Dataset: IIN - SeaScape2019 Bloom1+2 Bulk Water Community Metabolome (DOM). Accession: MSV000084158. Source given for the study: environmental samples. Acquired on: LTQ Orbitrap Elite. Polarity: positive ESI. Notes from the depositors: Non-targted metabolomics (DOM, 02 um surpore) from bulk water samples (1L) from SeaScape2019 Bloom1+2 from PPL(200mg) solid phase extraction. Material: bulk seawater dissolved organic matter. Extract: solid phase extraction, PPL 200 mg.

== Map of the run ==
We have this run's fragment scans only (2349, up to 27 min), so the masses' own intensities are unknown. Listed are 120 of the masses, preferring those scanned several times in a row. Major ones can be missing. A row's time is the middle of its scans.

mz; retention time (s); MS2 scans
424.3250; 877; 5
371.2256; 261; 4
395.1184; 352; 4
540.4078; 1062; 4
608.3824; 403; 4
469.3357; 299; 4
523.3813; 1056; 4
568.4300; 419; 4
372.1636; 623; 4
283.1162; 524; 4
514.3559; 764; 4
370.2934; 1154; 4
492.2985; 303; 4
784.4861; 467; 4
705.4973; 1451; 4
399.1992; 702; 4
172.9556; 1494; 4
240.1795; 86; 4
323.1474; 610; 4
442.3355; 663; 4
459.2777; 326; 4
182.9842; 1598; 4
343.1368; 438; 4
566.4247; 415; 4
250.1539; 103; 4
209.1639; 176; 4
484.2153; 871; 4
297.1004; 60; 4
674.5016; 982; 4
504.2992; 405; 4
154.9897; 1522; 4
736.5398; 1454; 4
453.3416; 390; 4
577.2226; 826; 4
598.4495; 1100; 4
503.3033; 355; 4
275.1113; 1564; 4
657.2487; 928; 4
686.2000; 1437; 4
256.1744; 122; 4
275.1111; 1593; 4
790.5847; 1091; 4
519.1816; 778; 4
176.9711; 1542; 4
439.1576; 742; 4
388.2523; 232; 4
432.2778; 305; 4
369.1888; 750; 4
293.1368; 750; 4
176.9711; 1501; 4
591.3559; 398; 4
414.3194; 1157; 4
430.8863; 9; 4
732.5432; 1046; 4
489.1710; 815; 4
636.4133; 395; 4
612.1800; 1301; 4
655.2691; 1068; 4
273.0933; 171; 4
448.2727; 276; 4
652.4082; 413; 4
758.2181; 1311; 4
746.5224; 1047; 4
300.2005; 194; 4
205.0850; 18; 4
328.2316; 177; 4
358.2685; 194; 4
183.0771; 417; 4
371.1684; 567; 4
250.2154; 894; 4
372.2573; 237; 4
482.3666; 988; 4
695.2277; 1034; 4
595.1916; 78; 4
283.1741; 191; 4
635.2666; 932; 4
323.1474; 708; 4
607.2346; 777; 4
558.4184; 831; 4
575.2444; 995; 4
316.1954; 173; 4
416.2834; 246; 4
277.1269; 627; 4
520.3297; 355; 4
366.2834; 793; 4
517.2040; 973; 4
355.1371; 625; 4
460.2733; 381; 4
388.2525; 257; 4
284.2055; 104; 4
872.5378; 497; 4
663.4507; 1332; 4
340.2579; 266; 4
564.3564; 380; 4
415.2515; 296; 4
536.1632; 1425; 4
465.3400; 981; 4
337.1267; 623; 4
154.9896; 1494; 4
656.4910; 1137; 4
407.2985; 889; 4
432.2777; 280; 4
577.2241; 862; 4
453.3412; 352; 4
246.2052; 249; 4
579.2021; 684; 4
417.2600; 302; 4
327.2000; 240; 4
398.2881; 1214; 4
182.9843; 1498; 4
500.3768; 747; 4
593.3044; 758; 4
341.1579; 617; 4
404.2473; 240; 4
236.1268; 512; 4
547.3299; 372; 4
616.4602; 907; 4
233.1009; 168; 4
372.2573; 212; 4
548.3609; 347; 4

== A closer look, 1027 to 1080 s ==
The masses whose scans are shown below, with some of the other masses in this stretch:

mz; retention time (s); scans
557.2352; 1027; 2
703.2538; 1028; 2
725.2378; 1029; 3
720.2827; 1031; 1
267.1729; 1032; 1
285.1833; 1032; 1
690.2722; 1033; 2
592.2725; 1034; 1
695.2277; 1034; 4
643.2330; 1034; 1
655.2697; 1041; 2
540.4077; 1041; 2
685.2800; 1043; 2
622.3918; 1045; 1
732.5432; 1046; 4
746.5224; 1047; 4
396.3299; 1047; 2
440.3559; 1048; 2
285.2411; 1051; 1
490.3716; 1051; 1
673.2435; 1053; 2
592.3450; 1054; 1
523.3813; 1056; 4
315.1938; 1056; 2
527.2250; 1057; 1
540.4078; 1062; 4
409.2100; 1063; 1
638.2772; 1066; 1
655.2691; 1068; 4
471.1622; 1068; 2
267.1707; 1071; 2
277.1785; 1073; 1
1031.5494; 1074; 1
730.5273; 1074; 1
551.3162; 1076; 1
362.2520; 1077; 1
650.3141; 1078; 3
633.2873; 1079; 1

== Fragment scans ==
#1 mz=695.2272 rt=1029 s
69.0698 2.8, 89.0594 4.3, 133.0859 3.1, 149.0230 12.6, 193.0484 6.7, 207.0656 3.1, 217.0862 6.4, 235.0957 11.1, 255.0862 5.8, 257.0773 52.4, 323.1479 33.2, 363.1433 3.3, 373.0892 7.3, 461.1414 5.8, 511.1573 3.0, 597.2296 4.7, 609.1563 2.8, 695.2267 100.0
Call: Ion C34H40NaO14+, likely [M+Na]+ of C34H40O14; structure open. (p = 0.85).
Assigned peaks: 695.2267 = C34H40NaO14+ precursor | 373.0892 = C17H18NaO8+ | 363.1433 = C19H23O7+ | 323.1479 = C17H23O6+ | 257.0773 = C13H14NaO4+ | 255.0862 = C12H15O6+ | 235.0957 = C13H15O4+ | 217.0862 = C13H13O3+ | 193.0484 = C10H9O4+ | 149.0230 = C8H5O3+ | 133.0859 = C6H13O3+ | 89.0594 = C4H9O2+ | 69.0698 = C5H9+

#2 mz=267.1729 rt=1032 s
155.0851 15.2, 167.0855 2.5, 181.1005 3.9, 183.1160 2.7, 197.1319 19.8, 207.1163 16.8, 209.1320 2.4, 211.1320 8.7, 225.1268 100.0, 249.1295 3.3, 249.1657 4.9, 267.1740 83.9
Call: The ion is C19H23O+. (p = 1.00).
Assigned peaks: 267.1740 = C19H23O+ precursor | 225.1268 = C16H17O+ | 207.1163 = C16H15+ | 197.1319 = C15H17+ | 155.0851 = C12H11+

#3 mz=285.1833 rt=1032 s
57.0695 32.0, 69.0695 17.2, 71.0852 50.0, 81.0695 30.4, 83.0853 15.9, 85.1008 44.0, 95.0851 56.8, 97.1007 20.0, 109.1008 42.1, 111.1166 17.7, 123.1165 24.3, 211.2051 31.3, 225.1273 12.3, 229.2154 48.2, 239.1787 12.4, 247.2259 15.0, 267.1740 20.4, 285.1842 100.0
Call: The ion is C19H25O2+. (p = 0.99).
Assigned peaks: 285.1842 = C19H25O2+ precursor | 267.1740 = C19H23O+ | 239.1787 = C18H23+ | 225.1273 = C16H17O+ | 123.1165 = C9H15+ | 111.1166 = C8H15+ | 109.1008 = C8H13+ | 97.1007 = C7H13+ | 95.0851 = C7H11+ | 85.1008 = C6H13+ | 83.0853 = C6H11+ | 81.0695 = C6H9+ | 71.0852 = C5H11+ | 69.0695 = C5H9+ | 57.0695 = C4H9+

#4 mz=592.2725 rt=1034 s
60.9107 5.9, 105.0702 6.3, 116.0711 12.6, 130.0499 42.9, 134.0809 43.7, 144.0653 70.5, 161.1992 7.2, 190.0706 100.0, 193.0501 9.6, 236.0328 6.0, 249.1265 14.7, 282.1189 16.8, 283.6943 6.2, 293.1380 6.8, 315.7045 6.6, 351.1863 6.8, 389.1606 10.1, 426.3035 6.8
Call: Fragments with one fitting formula: 144.0653 C6H10NO3+, 134.0809 C5H12NO3+, 130.0499 C5H8NO3+.

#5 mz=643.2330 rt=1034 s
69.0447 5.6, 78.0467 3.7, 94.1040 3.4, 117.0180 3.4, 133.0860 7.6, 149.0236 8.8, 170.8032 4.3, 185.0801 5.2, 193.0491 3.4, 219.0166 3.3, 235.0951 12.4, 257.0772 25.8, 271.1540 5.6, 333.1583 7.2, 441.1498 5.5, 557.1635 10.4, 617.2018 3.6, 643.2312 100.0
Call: The ion is C31H40NaO13+. (p = 0.94).
Assigned peaks: 643.2312 = C31H40NaO13+ precursor | 441.1498 = C22H26NaO8+ | 271.1540 = C14H23O5+ | 257.0772 = C13H14NaO4+ | 235.0951 = C13H15O4+ | 193.0491 = C10H9O4+ | 185.0801 = C9H13O4+ | 149.0236 = C8H5O3+ | 133.0860 = C6H13O3+ | 117.0180 = C4H5O4+ | 78.0467 = C6H6+•

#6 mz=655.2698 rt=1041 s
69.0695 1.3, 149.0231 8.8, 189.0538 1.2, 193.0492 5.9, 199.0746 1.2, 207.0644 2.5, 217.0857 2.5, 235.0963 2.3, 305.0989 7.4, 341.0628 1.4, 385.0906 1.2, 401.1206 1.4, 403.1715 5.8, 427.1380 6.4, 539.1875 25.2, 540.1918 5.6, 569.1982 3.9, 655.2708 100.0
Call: Ion C33H44NaO12+, likely [M+Na]+ of C33H44O12; structure open. (p = 0.90).
Assigned peaks: 655.2708 = C33H44NaO12+ precursor | 539.1875 = C27H32NaO10+ | 427.1380 = C23H23O8+ | 403.1715 = C20H28NaO7+ | 385.0906 = C20H17O8+ | 341.0628 = C16H14NaO7+ | 305.0989 = C14H18NaO6+ | 235.0963 = C13H15O4+ | 217.0857 = C13H13O3+ | 207.0644 = C11H11O4+ | 199.0746 = C13H11O2+ | 193.0492 = C10H9O4+ | 189.0538 = C11H9O3+ | 149.0231 = C8H5O3+ | 69.0695 = C5H9+

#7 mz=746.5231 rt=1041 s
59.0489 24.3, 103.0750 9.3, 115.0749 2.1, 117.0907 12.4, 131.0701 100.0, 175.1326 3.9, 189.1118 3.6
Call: Ion C36H76NO14+, likely [M+NH4]+ of C36H72O14; structure open. (p = 0.94). Class: Organooxygen compounds.
Assigned peaks: 131.0701 = C6H11O3+ | 117.0907 = C6H13O2+ | 103.0750 = C5H11O2+ | 59.0489 = C3H7O+
Candidates for C36H72O14 [M+NH4]+, with the chance of each: CC(O)COC(C)COC(C)COC(C)COC(C)COC(C)COC(C)COC(C)COC(C)COC(C)COC(C)COCCC(=O)O: 0.16 | something else: 0.84

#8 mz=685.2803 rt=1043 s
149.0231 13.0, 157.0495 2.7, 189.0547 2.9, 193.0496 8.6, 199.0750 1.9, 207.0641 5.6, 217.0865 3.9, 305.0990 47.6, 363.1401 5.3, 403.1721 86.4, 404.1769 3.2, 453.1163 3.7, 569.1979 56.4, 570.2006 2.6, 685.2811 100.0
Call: Ion C34H46NaO13+, likely [M+Na]+ of C34H46O13; structure open. (p = 0.94).
Assigned peaks: 685.2811 = C34H46NaO13+ precursor | 569.1979 = C28H34NaO11+ | 403.1721 = C20H28NaO7+ | 363.1401 = C17H24NaO7+ | 305.0990 = C14H18NaO6+ | 207.0641 = C11H11O4+ | 193.0496 = C10H9O4+ | 149.0231 = C8H5O3+

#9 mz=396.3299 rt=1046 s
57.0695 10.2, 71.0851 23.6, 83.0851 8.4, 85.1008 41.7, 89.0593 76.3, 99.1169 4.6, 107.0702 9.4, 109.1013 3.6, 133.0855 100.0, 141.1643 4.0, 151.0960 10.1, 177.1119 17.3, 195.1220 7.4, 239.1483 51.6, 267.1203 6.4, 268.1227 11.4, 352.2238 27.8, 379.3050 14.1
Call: Tentatively 2-[2-[2-[2-(2-decoxyethoxy)ethoxy]ethoxy]ethoxy]ethanol, CCCCCCCCCCOCCOCCOCCOCCOCCO or a related isomer (C20H42O6, [M+NH4]+). (p = 0.50). Class: Organooxygen compounds.
Assigned peaks: 379.3050 = C20H43O6+ | 239.1483 = C10H23O6+ | 195.1220 = C8H19O5+ | 177.1119 = C8H17O4+ | 151.0960 = C6H15O4+ | 141.1643 = C10H21+ | 133.0855 = C6H13O3+ | 107.0702 = C4H11O3+ | 99.1169 = C7H15+ | 89.0593 = C4H9O2+ | 85.1008 = C6H13+ | 83.0851 = C6H11+ | 71.0851 = C5H11+ | 57.0695 = C4H9+

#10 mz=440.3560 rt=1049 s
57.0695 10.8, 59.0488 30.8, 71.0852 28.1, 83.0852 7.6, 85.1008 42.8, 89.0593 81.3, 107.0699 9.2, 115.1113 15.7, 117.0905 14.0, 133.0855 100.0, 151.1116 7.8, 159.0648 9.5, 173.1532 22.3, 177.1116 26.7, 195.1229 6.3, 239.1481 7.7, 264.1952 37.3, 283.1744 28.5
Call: Tentatively CCCCCCCCCCOCCOCCOCCOCCOCCOCCO or a related isomer (C22H46O7, [M+NH4]+). (p = 0.60). Class: Organooxygen compounds.
Assigned peaks: 283.1744 = C12H27O7+ | 239.1481 = C10H23O6+ | 195.1229 = C8H19O5+ | 177.1116 = C8H17O4+ | 173.1532 = C10H21O2+ | 159.0648 = C7H11O4+ | 151.1116 = C10H15O+ | 133.0855 = C6H13O3+ | 117.0905 = C6H13O2+ | 115.1113 = C7H15O+ | 107.0699 = C4H11O3+ | 89.0593 = C4H9O2+ | 85.1008 = C6H13+ | 83.0852 = C6H11+ | 71.0852 = C5H11+ | 59.0488 = C3H7O+ | 57.0695 = C4H9+

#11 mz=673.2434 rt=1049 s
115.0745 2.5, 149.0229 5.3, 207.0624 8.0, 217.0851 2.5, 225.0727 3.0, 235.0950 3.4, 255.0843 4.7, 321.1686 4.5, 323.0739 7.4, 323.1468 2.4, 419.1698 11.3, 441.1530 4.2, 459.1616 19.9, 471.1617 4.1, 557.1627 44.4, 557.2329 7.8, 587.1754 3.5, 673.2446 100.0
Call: Ion C32H42NaO14+, likely [M+Na]+ of C32H42O14; structure open. (p = 0.95).
Assigned peaks: 673.2446 = C32H42NaO14+ precursor | 557.2329 = C28H38NaO10+ | 557.1627 = C26H30NaO12+ | 471.1617 = C23H28NaO9+ | 459.1616 = C22H28NaO9+ | 441.1530 = C24H25O8+ | 419.1698 = C22H27O8+ | 323.1468 = C17H23O6+ | 323.0739 = C13H16NaO8+ | 321.1686 = C18H25O5+ | 235.0950 = C13H15O4+ | 225.0727 = C9H14NaO5+ | 217.0851 = C13H13O3+ | 207.0624 = C9H12NaO4+ | 149.0229 = C8H5O3+ | 115.0745 = C6H11O2+

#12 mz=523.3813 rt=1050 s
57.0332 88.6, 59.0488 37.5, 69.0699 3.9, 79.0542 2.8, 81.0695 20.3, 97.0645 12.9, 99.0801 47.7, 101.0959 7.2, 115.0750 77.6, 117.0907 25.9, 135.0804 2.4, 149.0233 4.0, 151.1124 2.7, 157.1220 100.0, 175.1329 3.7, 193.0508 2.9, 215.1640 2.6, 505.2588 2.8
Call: The ion is C27H55O9+. (p = 0.94). Class: Organooxygen compounds.
Assigned peaks: 157.1220 = C9H17O2+ | 117.0907 = C6H13O2+ | 115.0750 = C6H11O2+ | 101.0959 = C6H13O+ | 99.0801 = C6H11O+ | 97.0645 = C6H9O+ | 81.0695 = C6H9+ | 59.0488 = C3H7O+ | 57.0332 = C3H5O+

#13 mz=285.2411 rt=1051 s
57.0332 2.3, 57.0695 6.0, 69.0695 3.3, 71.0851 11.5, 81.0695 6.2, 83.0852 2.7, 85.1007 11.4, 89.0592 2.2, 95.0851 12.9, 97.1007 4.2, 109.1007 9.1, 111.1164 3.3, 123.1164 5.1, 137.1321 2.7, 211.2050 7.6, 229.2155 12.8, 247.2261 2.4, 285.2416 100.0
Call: [M+H-H2O]+ of MG 14:0, C17H34O4; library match, given at the level the spectrum supports. The spectrum gives chain length, not branching or attachment site. (monoacylglycerol).
Assigned peaks: 285.2416 = C17H33O3+ precursor | 229.2155 = C14H29O2+ | 211.2050 = C14H27O+ | 137.1321 = C10H17+ | 123.1164 = C9H15+ | 111.1164 = C8H15+ | 109.1007 = C8H13+ | 97.1007 = C7H13+ | 95.0851 = C7H11+ | 85.1007 = C6H13+ | 83.0852 = C6H11+ | 81.0695 = C6H9+ | 71.0851 = C5H11+ | 69.0695 = C5H9+ | 57.0695 = C4H9+ | 57.0332 = C3H5O+

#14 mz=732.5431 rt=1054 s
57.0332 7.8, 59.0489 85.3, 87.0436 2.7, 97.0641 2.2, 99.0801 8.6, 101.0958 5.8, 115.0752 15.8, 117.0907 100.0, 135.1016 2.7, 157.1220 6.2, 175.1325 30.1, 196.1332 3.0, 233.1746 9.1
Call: Best structure, with high confidence: PPG (12), CC(O)COC(C)COC(C)COC(C)COC(C)COC(C)COC(C)COC(C)COC(C)COC(C)COC(C)COC(C)CO (C36H74O13, [M+NH4]+). (p = 0.93). Class: Organooxygen compounds.
Assigned peaks: 233.1746 = C12H25O4+ | 175.1325 = C9H19O3+ | 157.1220 = C9H17O2+ | 117.0907 = C6H13O2+ | 115.0752 = C6H11O2+ | 101.0958 = C6H13O+ | 99.0801 = C6H11O+ | 59.0489 = C3H7O+ | 57.0332 = C3H5O+
Candidates for C36H74O13 [M+NH4]+, with the chance of each: PPG (12), CC(O)COC(C)COC(C)COC(C)COC(C)COC(C)COC(C)COC(C)COC(C)COC(C)COC(C)COC(C)CO: 0.93 | something else: 0.07

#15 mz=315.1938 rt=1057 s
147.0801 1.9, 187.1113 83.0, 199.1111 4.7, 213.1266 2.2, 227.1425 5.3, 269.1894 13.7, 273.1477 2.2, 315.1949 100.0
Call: [M+H]+ of 1,4a-dimethyl-9-oxo-7-propan-2-yl-3,4,10,10a-tetrahydro-2H-phenanthrene-1-carboxylic acid (C20H26O3); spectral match. CC(C)c1ccc2c(c1)C(=O)CC1C(C)(C(=O)O)CCCC21C. Class: Prenol lipids.
Assigned peaks: 315.1949 = C20H27O3+ precursor | 273.1477 = C17H21O3+ | 269.1894 = C19H25O+ | 227.1425 = C16H19O+ | 213.1266 = C15H17O+ | 199.1111 = C14H15O+ | 187.1113 = C13H15O+ | 147.0801 = C10H11O+

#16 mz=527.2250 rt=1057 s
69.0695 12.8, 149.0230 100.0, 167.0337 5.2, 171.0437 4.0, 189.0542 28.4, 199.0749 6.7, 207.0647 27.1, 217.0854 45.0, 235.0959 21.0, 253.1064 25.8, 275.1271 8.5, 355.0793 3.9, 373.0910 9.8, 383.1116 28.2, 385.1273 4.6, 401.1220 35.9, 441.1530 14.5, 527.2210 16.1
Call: Ion formula probably C29H35O9+. (p = 0.64).
Assigned peaks: 527.2210 = C29H35O9+ precursor | 441.1530 = C24H25O8+ | 401.1220 = C21H21O8+ | 385.1273 = C21H21O7+ | 383.1116 = C21H19O7+ | 373.0910 = C19H17O8+ | 275.1271 = C16H19O4+ | 253.1064 = C13H17O5+ | 235.0959 = C13H15O4+ | 217.0854 = C13H13O3+ | 207.0647 = C11H11O4+ | 199.0749 = C13H11O2+ | 189.0542 = C11H9O3+ | 171.0437 = C11H7O2+ | 167.0337 = C8H7O4+ | 149.0230 = C8H5O3+ | 69.0695 = C5H9+

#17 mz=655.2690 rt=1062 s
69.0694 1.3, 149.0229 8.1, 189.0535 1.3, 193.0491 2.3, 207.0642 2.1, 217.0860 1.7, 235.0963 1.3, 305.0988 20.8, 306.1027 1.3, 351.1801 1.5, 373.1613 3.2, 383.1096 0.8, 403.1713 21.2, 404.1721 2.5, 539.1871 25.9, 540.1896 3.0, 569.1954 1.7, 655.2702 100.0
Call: Ion C33H44NaO12+, likely [M+Na]+ of C33H44O12; structure open. (p = 0.95).
Assigned peaks: 655.2702 = C33H44NaO12+ precursor | 539.1871 = C27H32NaO10+ | 403.1713 = C20H28NaO7+ | 373.1613 = C19H26NaO6+ | 351.1801 = C19H27O6+ | 305.0988 = C14H18NaO6+ | 235.0963 = C13H15O4+ | 217.0860 = C13H13O3+ | 207.0642 = C11H11O4+ | 193.0491 = C10H9O4+ | 189.0535 = C11H9O3+ | 149.0229 = C8H5O3+ | 69.0694 = C5H9+

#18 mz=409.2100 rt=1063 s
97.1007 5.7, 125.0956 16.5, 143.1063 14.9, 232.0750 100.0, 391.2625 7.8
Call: Ion C24H29N2O4+, likely [M+NH4]+ of C24H25NO4; structure open. (p = 0.95). Class: Benzene and substituted derivatives.
Assigned peaks: 232.0750 = C16H10NO+ | 143.1063 = C8H15O2+ | 125.0956 = C8H13O+ | 97.1007 = C7H13+

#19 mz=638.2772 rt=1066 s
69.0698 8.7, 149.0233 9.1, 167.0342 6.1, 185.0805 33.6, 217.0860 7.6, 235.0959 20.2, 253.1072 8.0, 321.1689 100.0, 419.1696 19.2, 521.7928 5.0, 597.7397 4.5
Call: Ion C31H44NO13+, likely [M+NH4]+ of C31H40O13; structure open. (p = 0.86). Class: Carboxylic acids and derivatives.
Assigned peaks: 419.1696 = C22H27O8+ | 321.1689 = C18H25O5+ | 253.1072 = C13H17O5+ | 235.0959 = C13H15O4+ | 217.0860 = C13H13O3+ | 185.0805 = C9H13O4+ | 167.0342 = C8H7O4+ | 149.0233 = C8H5O3+ | 69.0698 = C5H9+

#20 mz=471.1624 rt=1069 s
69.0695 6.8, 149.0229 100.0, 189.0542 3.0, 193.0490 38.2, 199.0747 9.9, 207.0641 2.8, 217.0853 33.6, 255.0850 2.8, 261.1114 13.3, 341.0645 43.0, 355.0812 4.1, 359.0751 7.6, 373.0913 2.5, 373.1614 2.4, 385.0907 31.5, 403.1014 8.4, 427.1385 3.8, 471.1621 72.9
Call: Precursor ion composition C25H27O9+; no structure assigned.
Assigned peaks: 471.1621 = C25H27O9+ precursor | 403.1014 = C20H19O9+ | 385.0907 = C20H17O8+ | 359.0751 = C18H15O8+ | 355.0812 = C19H15O7+ | 341.0645 = C18H13O7+ | 261.1114 = C15H17O4+ | 217.0853 = C13H13O3+ | 199.0747 = C13H11O2+ | 193.0490 = C10H9O4+ | 149.0229 = C8H5O3+ | 69.0695 = C5H9+

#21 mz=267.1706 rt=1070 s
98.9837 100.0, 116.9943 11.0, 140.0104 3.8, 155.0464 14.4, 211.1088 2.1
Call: Best structure, with high confidence: Tributyl phosphate, CCCCOP(=O)(OCCCC)OCCCC (C12H27O4P, [M+H]+). (p = 0.90). Class: Organic phosphoric acids and derivatives.
Assigned peaks: 155.0464 = C4H12O4P+ | 98.9837 = H4O4P+
Candidates for C12H27O4P [M+H]+, with the chance of each: Tributyl phosphate, CCCCOP(=O)(OCCCC)OCCCC: 0.90 | something else: 0.10

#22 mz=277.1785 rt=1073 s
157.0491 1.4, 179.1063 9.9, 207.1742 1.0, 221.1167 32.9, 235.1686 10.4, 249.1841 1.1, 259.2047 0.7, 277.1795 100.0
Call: The ion is C17H25O3+. (p = 0.99).
Assigned peaks: 277.1795 = C17H25O3+ precursor | 235.1686 = C15H23O2+ | 221.1167 = C13H17O3+ | 179.1063 = C11H15O2+

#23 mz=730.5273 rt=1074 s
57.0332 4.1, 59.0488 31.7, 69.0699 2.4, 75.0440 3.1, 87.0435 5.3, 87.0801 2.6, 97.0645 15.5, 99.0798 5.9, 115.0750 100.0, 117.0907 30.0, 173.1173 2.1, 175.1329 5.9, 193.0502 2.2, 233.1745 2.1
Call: Ion C36H76NO13+, likely [M+NH4]+ of C36H72O13; structure open. (p = 0.90). Class: Organooxygen compounds.
Assigned peaks: 175.1329 = C9H19O3+ | 117.0907 = C6H13O2+ | 115.0750 = C6H11O2+ | 99.0798 = C6H11O+ | 97.0645 = C6H9O+ | 87.0435 = C4H7O2+ | 59.0488 = C3H7O+ | 57.0332 = C3H5O+
Candidates for C36H72O13 [M+NH4]+, with the chance of each: CC(O)COC(C)COC(C)COC(C)COC(C)COC(C)COC(C)COC(C)COC(C)COC(C)COC(C)COCC1CO1 (in silico): 0.14 | something else: 0.86

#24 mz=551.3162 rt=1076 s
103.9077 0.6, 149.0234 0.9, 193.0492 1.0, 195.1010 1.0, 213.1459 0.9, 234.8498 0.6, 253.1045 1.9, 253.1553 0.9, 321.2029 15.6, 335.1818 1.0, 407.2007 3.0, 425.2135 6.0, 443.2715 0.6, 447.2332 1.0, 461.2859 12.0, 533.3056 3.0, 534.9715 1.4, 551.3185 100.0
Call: Ion C28H48NaO9+, likely [M+Na]+ of C28H48O9; structure open. (p = 0.95).
Assigned peaks: 551.3185 = C28H48NaO9+ precursor | 533.3056 = C28H46NaO8+ | 461.2859 = C25H42NaO6+ | 447.2332 = C23H36NaO7+ | 425.2135 = C20H34NaO8+ | 335.1818 = C17H28NaO5+ | 321.2029 = C17H30NaO4+ | 253.1553 = C16H22NaO+ | 253.1045 = C11H18NaO5+ | 213.1459 = C10H22NaO3+ | 195.1010 = C11H15O3+ | 193.0492 = C10H9O4+ | 149.0234 = C8H5O3+

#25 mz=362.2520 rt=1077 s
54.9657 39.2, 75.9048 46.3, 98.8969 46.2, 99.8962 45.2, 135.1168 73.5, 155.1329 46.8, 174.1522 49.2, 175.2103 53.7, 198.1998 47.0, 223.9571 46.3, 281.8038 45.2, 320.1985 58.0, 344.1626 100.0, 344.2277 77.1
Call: Ion formula probably C18H36NO6+. This ion alone may not settle the call.

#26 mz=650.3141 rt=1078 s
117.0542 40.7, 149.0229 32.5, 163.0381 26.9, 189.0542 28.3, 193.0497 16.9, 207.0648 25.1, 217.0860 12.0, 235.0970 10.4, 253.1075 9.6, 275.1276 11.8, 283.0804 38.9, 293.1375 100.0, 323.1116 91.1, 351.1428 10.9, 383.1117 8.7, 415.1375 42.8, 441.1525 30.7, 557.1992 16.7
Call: Ion formula probably C33H48NO12+. This ion alone may not settle the call. (p = 0.87).
Assigned peaks: 415.1375 = C22H23O8+ | 351.1428 = C18H23O7+ | 323.1116 = C16H19O7+ | 293.1375 = C16H21O5+ | 283.0804 = C13H15O7+ | 275.1276 = C16H19O4+ | 217.0860 = C13H13O3+ | 207.0648 = C11H11O4+ | 193.0497 = C10H9O4+ | 189.0542 = C11H9O3+ | 163.0381 = C9H7O3+ | 149.0229 = C8H5O3+ | 117.0542 = C5H9O3+

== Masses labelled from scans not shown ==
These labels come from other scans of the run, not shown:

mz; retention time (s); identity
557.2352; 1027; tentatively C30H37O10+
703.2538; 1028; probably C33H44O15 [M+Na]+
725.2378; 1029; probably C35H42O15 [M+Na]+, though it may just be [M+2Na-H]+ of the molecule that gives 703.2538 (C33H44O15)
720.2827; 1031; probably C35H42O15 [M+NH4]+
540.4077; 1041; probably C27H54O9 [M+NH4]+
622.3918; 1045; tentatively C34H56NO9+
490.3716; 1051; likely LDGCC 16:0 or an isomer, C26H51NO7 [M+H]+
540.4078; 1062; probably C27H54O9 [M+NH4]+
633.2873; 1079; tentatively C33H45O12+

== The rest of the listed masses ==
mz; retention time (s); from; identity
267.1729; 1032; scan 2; C19H23O+
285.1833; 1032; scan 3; C19H25O2+
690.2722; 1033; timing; probably [M+NH4]+ of the molecule that gives 695.2277 (C34H40O14)
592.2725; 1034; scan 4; unlabelled
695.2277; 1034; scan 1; probably C34H40O14 [M+Na]+
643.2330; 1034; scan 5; C31H40NaO13+
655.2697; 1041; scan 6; probably C33H44O12 [M+Na]+
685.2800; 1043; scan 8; probably C34H46O13 [M+Na]+
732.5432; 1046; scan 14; PPG (12), C36H74O13 [M+NH4]+, usually a lab contaminant
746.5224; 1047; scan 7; probably C36H72O14 [M+NH4]+
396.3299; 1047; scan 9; tentatively 2-[2-[2-[2-(2-decoxyethoxy)ethoxy]ethoxy]ethoxy]ethanol or an isomer, C20H42O6 [M+NH4]+, usually a lab contaminant
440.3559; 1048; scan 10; tentatively CCCCCCCCCCOCCOCCOCCOCCOCCOCCO or an isomer, C22H46O7 [M+NH4]+, usually a lab contaminant
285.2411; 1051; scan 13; putatively MG 14:0, C17H34O4 [M+H-H2O]+
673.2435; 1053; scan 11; probably C32H42O14 [M+Na]+
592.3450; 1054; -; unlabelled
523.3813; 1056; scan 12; C27H55O9+
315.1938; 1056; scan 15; putatively 1,4a-dimethyl-9-oxo-7-propan-2-yl-3,4,10,10a-tetrahydro-2H-phenanthrene-1-carboxylic acid, C20H26O3 [M+H]+
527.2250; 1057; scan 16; tentatively C29H35O9+
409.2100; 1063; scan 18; probably C24H25NO4 [M+NH4]+
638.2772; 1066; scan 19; probably C31H40O13 [M+NH4]+
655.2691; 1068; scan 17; probably C33H44O12 [M+Na]+
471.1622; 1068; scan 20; C25H27O9+
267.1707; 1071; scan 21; Tributyl phosphate, C12H27O4P [M+H]+, usually a lab contaminant
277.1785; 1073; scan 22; C17H25O3+
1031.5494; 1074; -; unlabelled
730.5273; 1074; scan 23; probably C36H72O13 [M+NH4]+
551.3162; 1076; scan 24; probably C28H48O9 [M+Na]+
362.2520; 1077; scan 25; tentatively C18H36NO6+
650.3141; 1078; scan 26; tentatively C33H48NO12+

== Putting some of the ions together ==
- At 1034 s, 2 masses probably come from one molecule, C34H40O14: 695.2277 [M+Na]+ and 690.2722 [M+NH4]+.